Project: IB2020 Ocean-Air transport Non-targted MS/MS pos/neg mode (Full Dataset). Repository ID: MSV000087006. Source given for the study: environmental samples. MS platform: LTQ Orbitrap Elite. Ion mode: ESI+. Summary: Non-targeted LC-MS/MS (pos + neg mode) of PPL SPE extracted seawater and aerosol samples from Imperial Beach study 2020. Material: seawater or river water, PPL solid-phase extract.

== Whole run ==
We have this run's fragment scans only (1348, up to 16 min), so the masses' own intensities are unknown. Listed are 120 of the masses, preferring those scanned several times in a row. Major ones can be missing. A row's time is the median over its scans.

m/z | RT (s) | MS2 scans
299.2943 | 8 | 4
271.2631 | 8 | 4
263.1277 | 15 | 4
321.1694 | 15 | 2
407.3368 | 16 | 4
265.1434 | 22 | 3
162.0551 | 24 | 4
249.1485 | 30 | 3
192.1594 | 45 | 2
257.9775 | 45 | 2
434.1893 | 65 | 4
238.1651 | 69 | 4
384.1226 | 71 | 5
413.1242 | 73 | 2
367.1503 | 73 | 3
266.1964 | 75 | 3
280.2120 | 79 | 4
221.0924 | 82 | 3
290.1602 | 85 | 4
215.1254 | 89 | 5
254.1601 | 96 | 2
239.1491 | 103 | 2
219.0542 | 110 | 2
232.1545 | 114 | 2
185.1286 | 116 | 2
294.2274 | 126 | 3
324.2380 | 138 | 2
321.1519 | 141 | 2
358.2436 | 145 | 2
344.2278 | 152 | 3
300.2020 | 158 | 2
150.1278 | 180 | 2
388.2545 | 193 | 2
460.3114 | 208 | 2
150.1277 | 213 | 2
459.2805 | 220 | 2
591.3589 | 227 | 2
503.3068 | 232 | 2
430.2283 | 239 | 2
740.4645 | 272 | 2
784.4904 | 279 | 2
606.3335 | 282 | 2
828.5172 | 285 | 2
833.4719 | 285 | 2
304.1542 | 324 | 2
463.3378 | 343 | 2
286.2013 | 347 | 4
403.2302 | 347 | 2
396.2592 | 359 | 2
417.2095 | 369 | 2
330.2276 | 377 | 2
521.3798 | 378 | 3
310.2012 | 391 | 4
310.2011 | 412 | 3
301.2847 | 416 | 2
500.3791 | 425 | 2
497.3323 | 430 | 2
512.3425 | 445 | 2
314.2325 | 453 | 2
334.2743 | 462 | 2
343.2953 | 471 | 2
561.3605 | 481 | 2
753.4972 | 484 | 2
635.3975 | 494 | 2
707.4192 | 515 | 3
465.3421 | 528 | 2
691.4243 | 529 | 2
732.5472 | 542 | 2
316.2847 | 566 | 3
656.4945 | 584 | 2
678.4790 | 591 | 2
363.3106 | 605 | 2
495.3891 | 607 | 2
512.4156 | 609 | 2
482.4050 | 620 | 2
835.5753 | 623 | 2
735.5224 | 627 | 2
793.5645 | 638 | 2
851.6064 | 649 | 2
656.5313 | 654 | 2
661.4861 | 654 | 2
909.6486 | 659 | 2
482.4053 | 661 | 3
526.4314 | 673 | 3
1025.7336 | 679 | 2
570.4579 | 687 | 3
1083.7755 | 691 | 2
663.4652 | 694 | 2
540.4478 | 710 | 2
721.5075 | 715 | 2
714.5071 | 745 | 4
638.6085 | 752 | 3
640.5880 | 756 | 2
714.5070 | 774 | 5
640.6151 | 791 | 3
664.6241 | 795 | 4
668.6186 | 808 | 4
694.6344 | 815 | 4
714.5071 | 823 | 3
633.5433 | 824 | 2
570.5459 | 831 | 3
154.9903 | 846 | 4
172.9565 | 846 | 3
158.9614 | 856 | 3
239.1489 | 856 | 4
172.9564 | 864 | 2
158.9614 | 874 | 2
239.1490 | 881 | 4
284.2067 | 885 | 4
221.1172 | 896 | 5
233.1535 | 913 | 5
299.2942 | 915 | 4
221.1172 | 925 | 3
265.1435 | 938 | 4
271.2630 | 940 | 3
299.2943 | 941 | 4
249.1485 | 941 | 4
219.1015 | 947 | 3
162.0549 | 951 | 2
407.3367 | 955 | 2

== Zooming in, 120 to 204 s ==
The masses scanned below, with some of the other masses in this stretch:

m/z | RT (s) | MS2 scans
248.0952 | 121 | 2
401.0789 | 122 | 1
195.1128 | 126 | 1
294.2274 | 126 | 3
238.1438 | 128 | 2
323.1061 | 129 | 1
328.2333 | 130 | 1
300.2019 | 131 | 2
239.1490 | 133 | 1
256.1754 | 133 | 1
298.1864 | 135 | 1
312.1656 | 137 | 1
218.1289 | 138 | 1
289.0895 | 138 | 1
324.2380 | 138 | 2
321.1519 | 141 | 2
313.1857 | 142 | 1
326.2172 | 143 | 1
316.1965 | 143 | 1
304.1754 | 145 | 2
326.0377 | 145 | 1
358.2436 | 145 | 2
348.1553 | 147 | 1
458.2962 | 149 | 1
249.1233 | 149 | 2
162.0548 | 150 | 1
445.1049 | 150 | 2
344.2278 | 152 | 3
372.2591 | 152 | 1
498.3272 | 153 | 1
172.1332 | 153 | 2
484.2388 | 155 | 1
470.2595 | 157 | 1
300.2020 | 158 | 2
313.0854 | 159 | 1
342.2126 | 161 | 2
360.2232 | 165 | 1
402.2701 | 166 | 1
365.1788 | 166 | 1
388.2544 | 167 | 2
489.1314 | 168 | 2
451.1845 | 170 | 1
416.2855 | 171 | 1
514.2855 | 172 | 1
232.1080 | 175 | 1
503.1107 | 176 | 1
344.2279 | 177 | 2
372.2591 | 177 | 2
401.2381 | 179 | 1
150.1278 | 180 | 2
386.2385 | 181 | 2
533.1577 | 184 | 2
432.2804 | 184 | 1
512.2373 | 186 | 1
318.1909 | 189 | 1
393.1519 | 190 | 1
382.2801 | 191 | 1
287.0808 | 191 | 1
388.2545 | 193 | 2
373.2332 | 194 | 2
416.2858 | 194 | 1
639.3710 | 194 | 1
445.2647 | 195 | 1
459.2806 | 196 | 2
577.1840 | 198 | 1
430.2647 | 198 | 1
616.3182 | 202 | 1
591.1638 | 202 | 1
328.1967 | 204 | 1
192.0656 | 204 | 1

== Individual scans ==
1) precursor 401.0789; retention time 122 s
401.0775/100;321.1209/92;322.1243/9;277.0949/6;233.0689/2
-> Precursor loses SO3 to 321.1209. No confident formula. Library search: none.

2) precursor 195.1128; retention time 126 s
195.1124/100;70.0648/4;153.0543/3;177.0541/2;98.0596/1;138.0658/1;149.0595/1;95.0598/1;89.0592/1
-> [M+H]+ of C10H14N2O2; a weak lead is O=C1C2CCCN2C(=O)C2CCCN12 or something close to it.

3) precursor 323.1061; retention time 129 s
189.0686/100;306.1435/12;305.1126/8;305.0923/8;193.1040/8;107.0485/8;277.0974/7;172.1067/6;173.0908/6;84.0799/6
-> Assigned product ions: 193.1040 C12H17S+, 189.0686 C7H13N2O2S+, 173.0908 C7H13N2O3+, 107.0485 C7H7O+, 84.0799 C5H10N+. Ion formula probably C15H19N2O4S+.

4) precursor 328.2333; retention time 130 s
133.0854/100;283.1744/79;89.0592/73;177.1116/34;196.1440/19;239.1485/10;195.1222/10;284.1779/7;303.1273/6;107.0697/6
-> Precursor loses C2H7N to 283.1744. Assigned product ions: 283.1744 C12H27O7+, 177.1116 C8H17O4+, 133.0854 C6H13O3+, 89.0592 C4H9O2+. [M+NH4]+ of C14H30O7; best candidate, uncertain: CCOCCOCCOCCOCCOCCOCCO. Class: Organooxygen compounds.
Structure candidates for C14H30O7 [M+NH4]+, most likely first:
CCOCCOCCOCCOCCOCCOCCO, p=0.61
other, p=0.39

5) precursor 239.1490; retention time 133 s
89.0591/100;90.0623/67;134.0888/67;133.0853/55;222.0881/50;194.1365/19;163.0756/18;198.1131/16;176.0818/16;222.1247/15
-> Peaks explained: 133.0853 C6H13O3+, 89.0591 C4H9O2+. [M+H]+ of C10H22O6; probably pentaethylene glycol, OCCOCCOCCOCCOCCO or a near isomer. Some main peaks are unassigned, so the spectrum may be mixed.

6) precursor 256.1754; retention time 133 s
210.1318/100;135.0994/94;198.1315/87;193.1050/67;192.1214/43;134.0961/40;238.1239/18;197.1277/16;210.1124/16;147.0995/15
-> Precursor loses C2H6O to 210.1318. Ion formula C10H26NO6+; adduct and structure open. This ion alone may not settle the call.

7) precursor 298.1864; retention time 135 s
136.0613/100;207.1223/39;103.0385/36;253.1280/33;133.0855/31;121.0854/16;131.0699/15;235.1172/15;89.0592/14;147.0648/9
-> Precursor loses C2H7N to 253.1280, C3H9NO2 to 207.1223. Ion C12H28NO7+, likely [M+NH4]+ of C12H24O7; structure open. A better scan would help confirm this.
Structure candidates for C12H24O7 [M+NH4]+, most likely first:
CCOC(=O)COCCOCCOCCOCCO, p=0.21
other, p=0.79

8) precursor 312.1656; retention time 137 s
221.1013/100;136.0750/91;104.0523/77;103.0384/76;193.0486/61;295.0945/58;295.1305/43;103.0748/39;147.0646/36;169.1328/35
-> Precursor loses C3H9NO2 to 221.1013. Ion formula probably C12H26NO8+. A better scan would help confirm this.

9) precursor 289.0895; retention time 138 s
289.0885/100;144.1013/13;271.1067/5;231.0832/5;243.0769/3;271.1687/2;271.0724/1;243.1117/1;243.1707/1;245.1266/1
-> Ion formula probably C10H18NaO8+. A better scan would help confirm this.

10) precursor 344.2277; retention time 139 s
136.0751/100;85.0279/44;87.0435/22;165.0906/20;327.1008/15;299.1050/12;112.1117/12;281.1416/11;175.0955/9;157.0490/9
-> Ion formula C14H34NO8+; adduct and structure open. Class: Organooxygen compounds. A better scan would help confirm this.

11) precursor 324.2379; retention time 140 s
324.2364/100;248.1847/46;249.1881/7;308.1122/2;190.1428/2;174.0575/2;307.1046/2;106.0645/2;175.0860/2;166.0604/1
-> Ion C15H34NO6+, likely [M+H]+ of C15H33NO6; structure open. A better scan would help confirm this.
Structure candidates for C15H33NO6 [M+H]+, most likely first:
CC(O)COCCN(CCOCC(C)O)CCOCC(C)O, p=0.29
OCCCOCCN(CCOCCCO)CCOCCCO, p=0.04
other, p=0.67

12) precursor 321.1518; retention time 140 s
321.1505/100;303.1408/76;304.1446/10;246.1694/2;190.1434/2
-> Precursor loses H2O to 303.1408. Formula candidates: C18H25O3S+, score 0.29. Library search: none.

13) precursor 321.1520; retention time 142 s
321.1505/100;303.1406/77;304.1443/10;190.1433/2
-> Precursor loses H2O to 303.1406. Formula candidates: C18H25O3S+, score 0.34. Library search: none.

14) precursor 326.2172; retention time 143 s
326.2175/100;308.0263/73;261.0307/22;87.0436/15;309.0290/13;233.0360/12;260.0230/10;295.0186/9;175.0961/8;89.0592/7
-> Assigned product ions: 175.0961 C8H15O4+, 87.0436 C4H7O2+. Ion C14H32NO7+, likely [M+NH4]+ of C14H28O7; structure open.

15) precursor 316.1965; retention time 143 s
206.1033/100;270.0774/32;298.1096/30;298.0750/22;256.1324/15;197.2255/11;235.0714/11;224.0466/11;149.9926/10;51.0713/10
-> Ion formula probably C12H30NO8+. This ion alone may not settle the call.

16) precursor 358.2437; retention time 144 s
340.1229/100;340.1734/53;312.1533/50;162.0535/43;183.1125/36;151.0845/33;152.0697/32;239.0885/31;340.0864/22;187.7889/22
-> Ion formula probably C15H36NO8+. A better scan would help confirm this.

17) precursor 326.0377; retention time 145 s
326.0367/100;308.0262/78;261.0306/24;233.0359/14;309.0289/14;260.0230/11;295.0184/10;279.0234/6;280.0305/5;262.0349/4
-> Precursor loses H2O to 308.0262. Assigned product ions: 308.0262 C11H10N5O2S2+, 280.0305 C10H10N5OS2+, 260.0230 C10H6N5O2S+. [M+H]+ of C11H11N5O3S2, probably Urothion, CSc1c(C(O)CO)sc2nc3nc(N)[nH]c(=O)c3nc12. Class: Pteridines and derivatives.
Structure candidates for C11H11N5O3S2 [M+H]+, most likely first:
Urothion, CSc1c(C(O)CO)sc2nc3nc(N)[nH]c(=O)c3nc12, p=0.77
other, p=0.23

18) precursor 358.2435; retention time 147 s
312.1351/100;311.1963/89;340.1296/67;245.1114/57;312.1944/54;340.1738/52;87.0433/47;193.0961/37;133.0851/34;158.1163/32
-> Ion formula probably C15H36NO8+. A better scan would help confirm this.

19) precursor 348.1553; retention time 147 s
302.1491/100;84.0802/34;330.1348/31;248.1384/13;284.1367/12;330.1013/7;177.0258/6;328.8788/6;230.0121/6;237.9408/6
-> Precursor loses CH2O2 to 302.1491. Fragments with one fitting formula: 84.0802 C5H10N+. Commonly read as 84.0802 (lysine or pipecolate immonium), though other structures fit. No confident formula. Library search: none.

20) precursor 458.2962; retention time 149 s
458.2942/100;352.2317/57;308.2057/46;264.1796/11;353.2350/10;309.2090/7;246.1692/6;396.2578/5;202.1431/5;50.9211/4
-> Fragments: 352.2317 C16H34NO7+, 308.2057 C14H30NO6+, 264.1796 C12H26NO5+, 246.1692 C12H24NO4+. Ion C20H44NO10+, likely [M+H]+ of C20H43NO10; structure open.
Structure candidates for C20H43NO10 [M+H]+, most likely first:
OCCOCCOCCOCCN(CCOCCOCCO)CCOCCOCCO (in silico), p=0.15
OCCOCCOCCOCCN(CCOCCO)CCOCCOCCOCCO (in silico), p=0.03
other, p=0.82

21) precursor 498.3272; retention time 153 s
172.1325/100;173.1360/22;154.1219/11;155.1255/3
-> Formula candidates: C23H48NO10+, score 0.51. Under C23H48NO10+: assigned ions: 172.1325 C9H18NO2+, 154.1219 C9H16NO+. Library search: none.

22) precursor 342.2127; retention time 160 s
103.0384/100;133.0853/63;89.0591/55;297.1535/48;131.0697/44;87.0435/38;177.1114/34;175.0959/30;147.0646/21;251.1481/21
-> Precursor loses C2H7N to 297.1535, C3H9NO2 to 251.1481. [M+NH4]+ of C14H28O8; a weak lead is CCOC(=O)COCCOCCOCCOCCOCCO or something close to it.
Structure candidates for C14H28O8 [M+NH4]+, most likely first:
CCOC(=O)COCCOCCOCCOCCOCCO, p=0.42
other, p=0.58

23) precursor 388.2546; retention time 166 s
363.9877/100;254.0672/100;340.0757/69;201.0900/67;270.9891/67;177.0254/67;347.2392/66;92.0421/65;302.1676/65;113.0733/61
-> Ion formula C16H38NO9+; adduct and structure open. A better scan would help confirm this.

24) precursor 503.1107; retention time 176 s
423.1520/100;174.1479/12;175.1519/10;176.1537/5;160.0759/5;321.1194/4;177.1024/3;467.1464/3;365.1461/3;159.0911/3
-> Precursor loses SO3 to 423.1520. Fragments with one fitting formula: 174.1479 C9H20NO2+. No confident formula. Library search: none.

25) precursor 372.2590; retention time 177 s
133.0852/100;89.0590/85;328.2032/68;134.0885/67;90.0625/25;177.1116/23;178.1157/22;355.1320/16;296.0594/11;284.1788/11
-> Fragments: 177.1116 C8H17O4+, 133.0852 C6H13O3+, 89.0590 C4H9O2+. [M+NH4]+ of C16H34O8; best candidate, uncertain: CCOCCOCCOCCOCCOCCOCCOCCO. Some main peaks are unassigned, so the spectrum may be mixed.

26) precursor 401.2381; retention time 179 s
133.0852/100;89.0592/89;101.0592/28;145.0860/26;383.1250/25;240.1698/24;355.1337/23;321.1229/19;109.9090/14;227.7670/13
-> Ion C17H37O10+, likely [M+H]+ of C17H36O10; structure open. A better scan would help confirm this.
Structure candidates for C17H36O10 [M+H]+, most likely first:
OCCOCCOCCOCCOCC(O)COCCOCCOCCO (in silico), p=0.07
OCCOCCOCCOCCOCC(CO)OCCOCCOCCO (in silico), p=0.03
other, p=0.90

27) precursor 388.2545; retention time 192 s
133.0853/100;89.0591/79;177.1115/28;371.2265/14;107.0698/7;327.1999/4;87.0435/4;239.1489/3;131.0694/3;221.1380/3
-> Precursor loses NH3 to 371.2265. Peaks explained: 371.2265 C16H35O9+, 177.1115 C8H17O4+, 133.0853 C6H13O3+, 89.0591 C4H9O2+. [M+NH4]+ of C16H34O9, probably Octaethylene glycol, OCCOCCOCCOCCOCCOCCOCCOCCO. Class: Organooxygen compounds.
Structure candidates for C16H34O9 [M+NH4]+, most likely first:
Octaethylene glycol, OCCOCCOCCOCCOCCOCCOCCOCCO, p=0.89
other, p=0.11

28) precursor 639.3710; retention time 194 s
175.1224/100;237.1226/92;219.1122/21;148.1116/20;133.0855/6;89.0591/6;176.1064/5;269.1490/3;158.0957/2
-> Fragments with one fitting formula: 148.1116 C10H14N+, 133.0855 C6H13O3+, 89.0591 C4H9O2+. No confident formula. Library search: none.

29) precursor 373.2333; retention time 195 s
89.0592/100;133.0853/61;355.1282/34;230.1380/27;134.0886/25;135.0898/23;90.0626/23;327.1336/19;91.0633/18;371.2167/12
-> Fragments with one fitting formula: 133.0853 C6H13O3+, 89.0592 C4H9O2+. Commonly read as 133.0853 (polyethylene glycol unit), 89.0592 (polyethylene glycol unit), though other structures fit. No confident formula. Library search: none.

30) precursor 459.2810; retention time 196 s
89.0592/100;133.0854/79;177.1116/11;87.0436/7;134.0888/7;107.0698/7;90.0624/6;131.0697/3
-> Peaks explained: 177.1116 C8H17O4+, 133.0854 C6H13O3+, 107.0698 C4H11O3+, 89.0592 C4H9O2+, 87.0436 C4H7O2+. [M+H]+ of C20H42O11, probably decaethylene glycol, OCCOCCOCCOCCOCCOCCOCCOCCOCCOCCO. Class: Organooxygen compounds.
Structure candidates for C20H42O11 [M+H]+, most likely first:
decaethylene glycol, OCCOCCOCCOCCOCCOCCOCCOCCOCCOCCO, p=0.72
other, p=0.28

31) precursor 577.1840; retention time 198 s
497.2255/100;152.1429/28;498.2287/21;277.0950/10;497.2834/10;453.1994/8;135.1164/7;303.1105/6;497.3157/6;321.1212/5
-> Precursor loses SO3 to 497.2255. Fragments with one fitting formula: 152.1429 C10H18N+, 135.1164 C10H15+. No confident formula. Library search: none.

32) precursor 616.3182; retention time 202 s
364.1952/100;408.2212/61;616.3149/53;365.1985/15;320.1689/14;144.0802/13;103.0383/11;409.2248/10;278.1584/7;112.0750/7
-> Fragments with one fitting formula: 144.0802 C10H10N+, 112.0750 C6H10NO+, 103.0383 C4H7O3+. No confident formula. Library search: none.

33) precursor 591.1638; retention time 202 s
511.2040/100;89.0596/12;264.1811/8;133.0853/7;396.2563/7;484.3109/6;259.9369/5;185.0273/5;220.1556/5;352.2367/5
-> Precursor loses SO3 to 511.2040. Fragments with one fitting formula: 133.0853 C6H13O3+, 89.0596 C4H9O2+. No confident formula. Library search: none.

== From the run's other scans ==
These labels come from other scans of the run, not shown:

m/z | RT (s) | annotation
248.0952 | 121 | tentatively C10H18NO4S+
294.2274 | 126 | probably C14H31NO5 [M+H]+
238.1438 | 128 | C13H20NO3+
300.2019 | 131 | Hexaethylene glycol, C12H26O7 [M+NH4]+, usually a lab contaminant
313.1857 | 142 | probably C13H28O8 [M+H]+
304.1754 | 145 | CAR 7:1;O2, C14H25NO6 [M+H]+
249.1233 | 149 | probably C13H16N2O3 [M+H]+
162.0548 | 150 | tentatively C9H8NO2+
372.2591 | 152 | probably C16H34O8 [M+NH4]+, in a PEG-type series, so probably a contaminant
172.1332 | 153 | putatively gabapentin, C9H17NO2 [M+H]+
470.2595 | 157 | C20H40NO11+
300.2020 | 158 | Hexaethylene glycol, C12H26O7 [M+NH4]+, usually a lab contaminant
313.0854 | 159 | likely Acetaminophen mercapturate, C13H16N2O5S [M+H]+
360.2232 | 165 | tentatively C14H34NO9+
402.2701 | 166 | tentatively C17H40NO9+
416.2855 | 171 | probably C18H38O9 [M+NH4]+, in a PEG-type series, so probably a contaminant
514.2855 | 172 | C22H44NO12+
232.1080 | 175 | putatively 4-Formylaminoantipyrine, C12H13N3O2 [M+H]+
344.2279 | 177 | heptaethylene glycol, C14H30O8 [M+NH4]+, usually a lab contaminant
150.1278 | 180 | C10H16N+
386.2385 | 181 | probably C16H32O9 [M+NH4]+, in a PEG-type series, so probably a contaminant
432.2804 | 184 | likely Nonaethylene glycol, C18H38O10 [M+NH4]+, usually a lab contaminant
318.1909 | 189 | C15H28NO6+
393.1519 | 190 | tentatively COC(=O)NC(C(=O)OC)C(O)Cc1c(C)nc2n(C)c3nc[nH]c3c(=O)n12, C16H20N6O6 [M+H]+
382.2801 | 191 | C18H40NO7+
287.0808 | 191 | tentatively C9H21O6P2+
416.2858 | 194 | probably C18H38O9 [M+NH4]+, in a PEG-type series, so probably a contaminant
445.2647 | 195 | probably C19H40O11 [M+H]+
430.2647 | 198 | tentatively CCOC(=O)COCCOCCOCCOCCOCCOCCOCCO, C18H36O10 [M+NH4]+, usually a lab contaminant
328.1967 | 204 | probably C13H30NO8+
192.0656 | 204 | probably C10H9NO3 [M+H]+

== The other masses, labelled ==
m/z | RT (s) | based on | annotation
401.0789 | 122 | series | probably a PEG-type polymer or detergent, one of a series with steps of C2H4O
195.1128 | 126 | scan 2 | tentatively O=C1C2CCCN2C(=O)C2CCCN12 or an isomer, C10H14N2O2 [M+H]+
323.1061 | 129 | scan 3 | tentatively C15H19N2O4S+
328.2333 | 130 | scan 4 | tentatively CCOCCOCCOCCOCCOCCOCCO, C14H30O7 [M+NH4]+, usually a lab contaminant
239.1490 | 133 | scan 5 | likely pentaethylene glycol or an isomer, C10H22O6 [M+H]+ (the spectrum may be mixed), usually a lab contaminant
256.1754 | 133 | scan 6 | probably C10H26NO6+, in a PEG-type series, so probably a contaminant
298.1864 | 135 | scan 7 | probably C12H24O7 [M+NH4]+, in a PEG-type series, so probably a contaminant
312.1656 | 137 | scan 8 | tentatively C12H26NO8+
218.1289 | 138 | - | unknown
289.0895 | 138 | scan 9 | tentatively C10H18NaO8+
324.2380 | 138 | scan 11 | probably C15H33NO6 [M+H]+
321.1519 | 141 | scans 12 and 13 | unknown
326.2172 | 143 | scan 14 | probably C14H28O7 [M+NH4]+
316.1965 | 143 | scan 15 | tentatively C12H30NO8+
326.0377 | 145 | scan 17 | likely Urothion, C11H11N5O3S2 [M+H]+
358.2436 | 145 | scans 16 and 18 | tentatively C15H36NO8+
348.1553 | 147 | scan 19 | unknown
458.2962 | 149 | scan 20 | probably C20H43NO10 [M+H]+
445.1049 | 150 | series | probably a PEG-type polymer or detergent, one of a series with steps of C2H4O
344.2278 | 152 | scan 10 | probably C14H34NO8+, in a PEG-type series, so probably a contaminant
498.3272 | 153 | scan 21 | unknown
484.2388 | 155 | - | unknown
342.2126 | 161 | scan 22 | tentatively CCOC(=O)COCCOCCOCCOCCOCCO or an isomer, C14H28O8 [M+NH4]+, usually a lab contaminant
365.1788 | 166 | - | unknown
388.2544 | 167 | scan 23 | probably C16H38NO9+, in a PEG-type series, so probably a contaminant
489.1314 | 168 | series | probably a PEG-type polymer or detergent, one of a series with steps of C2H4O
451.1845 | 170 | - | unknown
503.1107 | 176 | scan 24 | unknown
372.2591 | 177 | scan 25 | tentatively CCOCCOCCOCCOCCOCCOCCOCCO, C16H34O8 [M+NH4]+ (the spectrum may be mixed), usually a lab contaminant
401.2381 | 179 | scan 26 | probably C17H36O10 [M+H]+
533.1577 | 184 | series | probably a PEG-type polymer or detergent, one of a series with steps of C2H4O
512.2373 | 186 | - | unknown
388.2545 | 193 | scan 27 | likely Octaethylene glycol, C16H34O9 [M+NH4]+, usually a lab contaminant
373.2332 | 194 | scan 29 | unknown
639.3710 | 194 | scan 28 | unknown
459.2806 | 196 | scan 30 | likely decaethylene glycol, C20H42O11 [M+H]+, usually a lab contaminant
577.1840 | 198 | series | probably a PEG-type polymer or detergent, one of a series with steps of C2H4O
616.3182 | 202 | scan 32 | unknown
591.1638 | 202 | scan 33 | unknown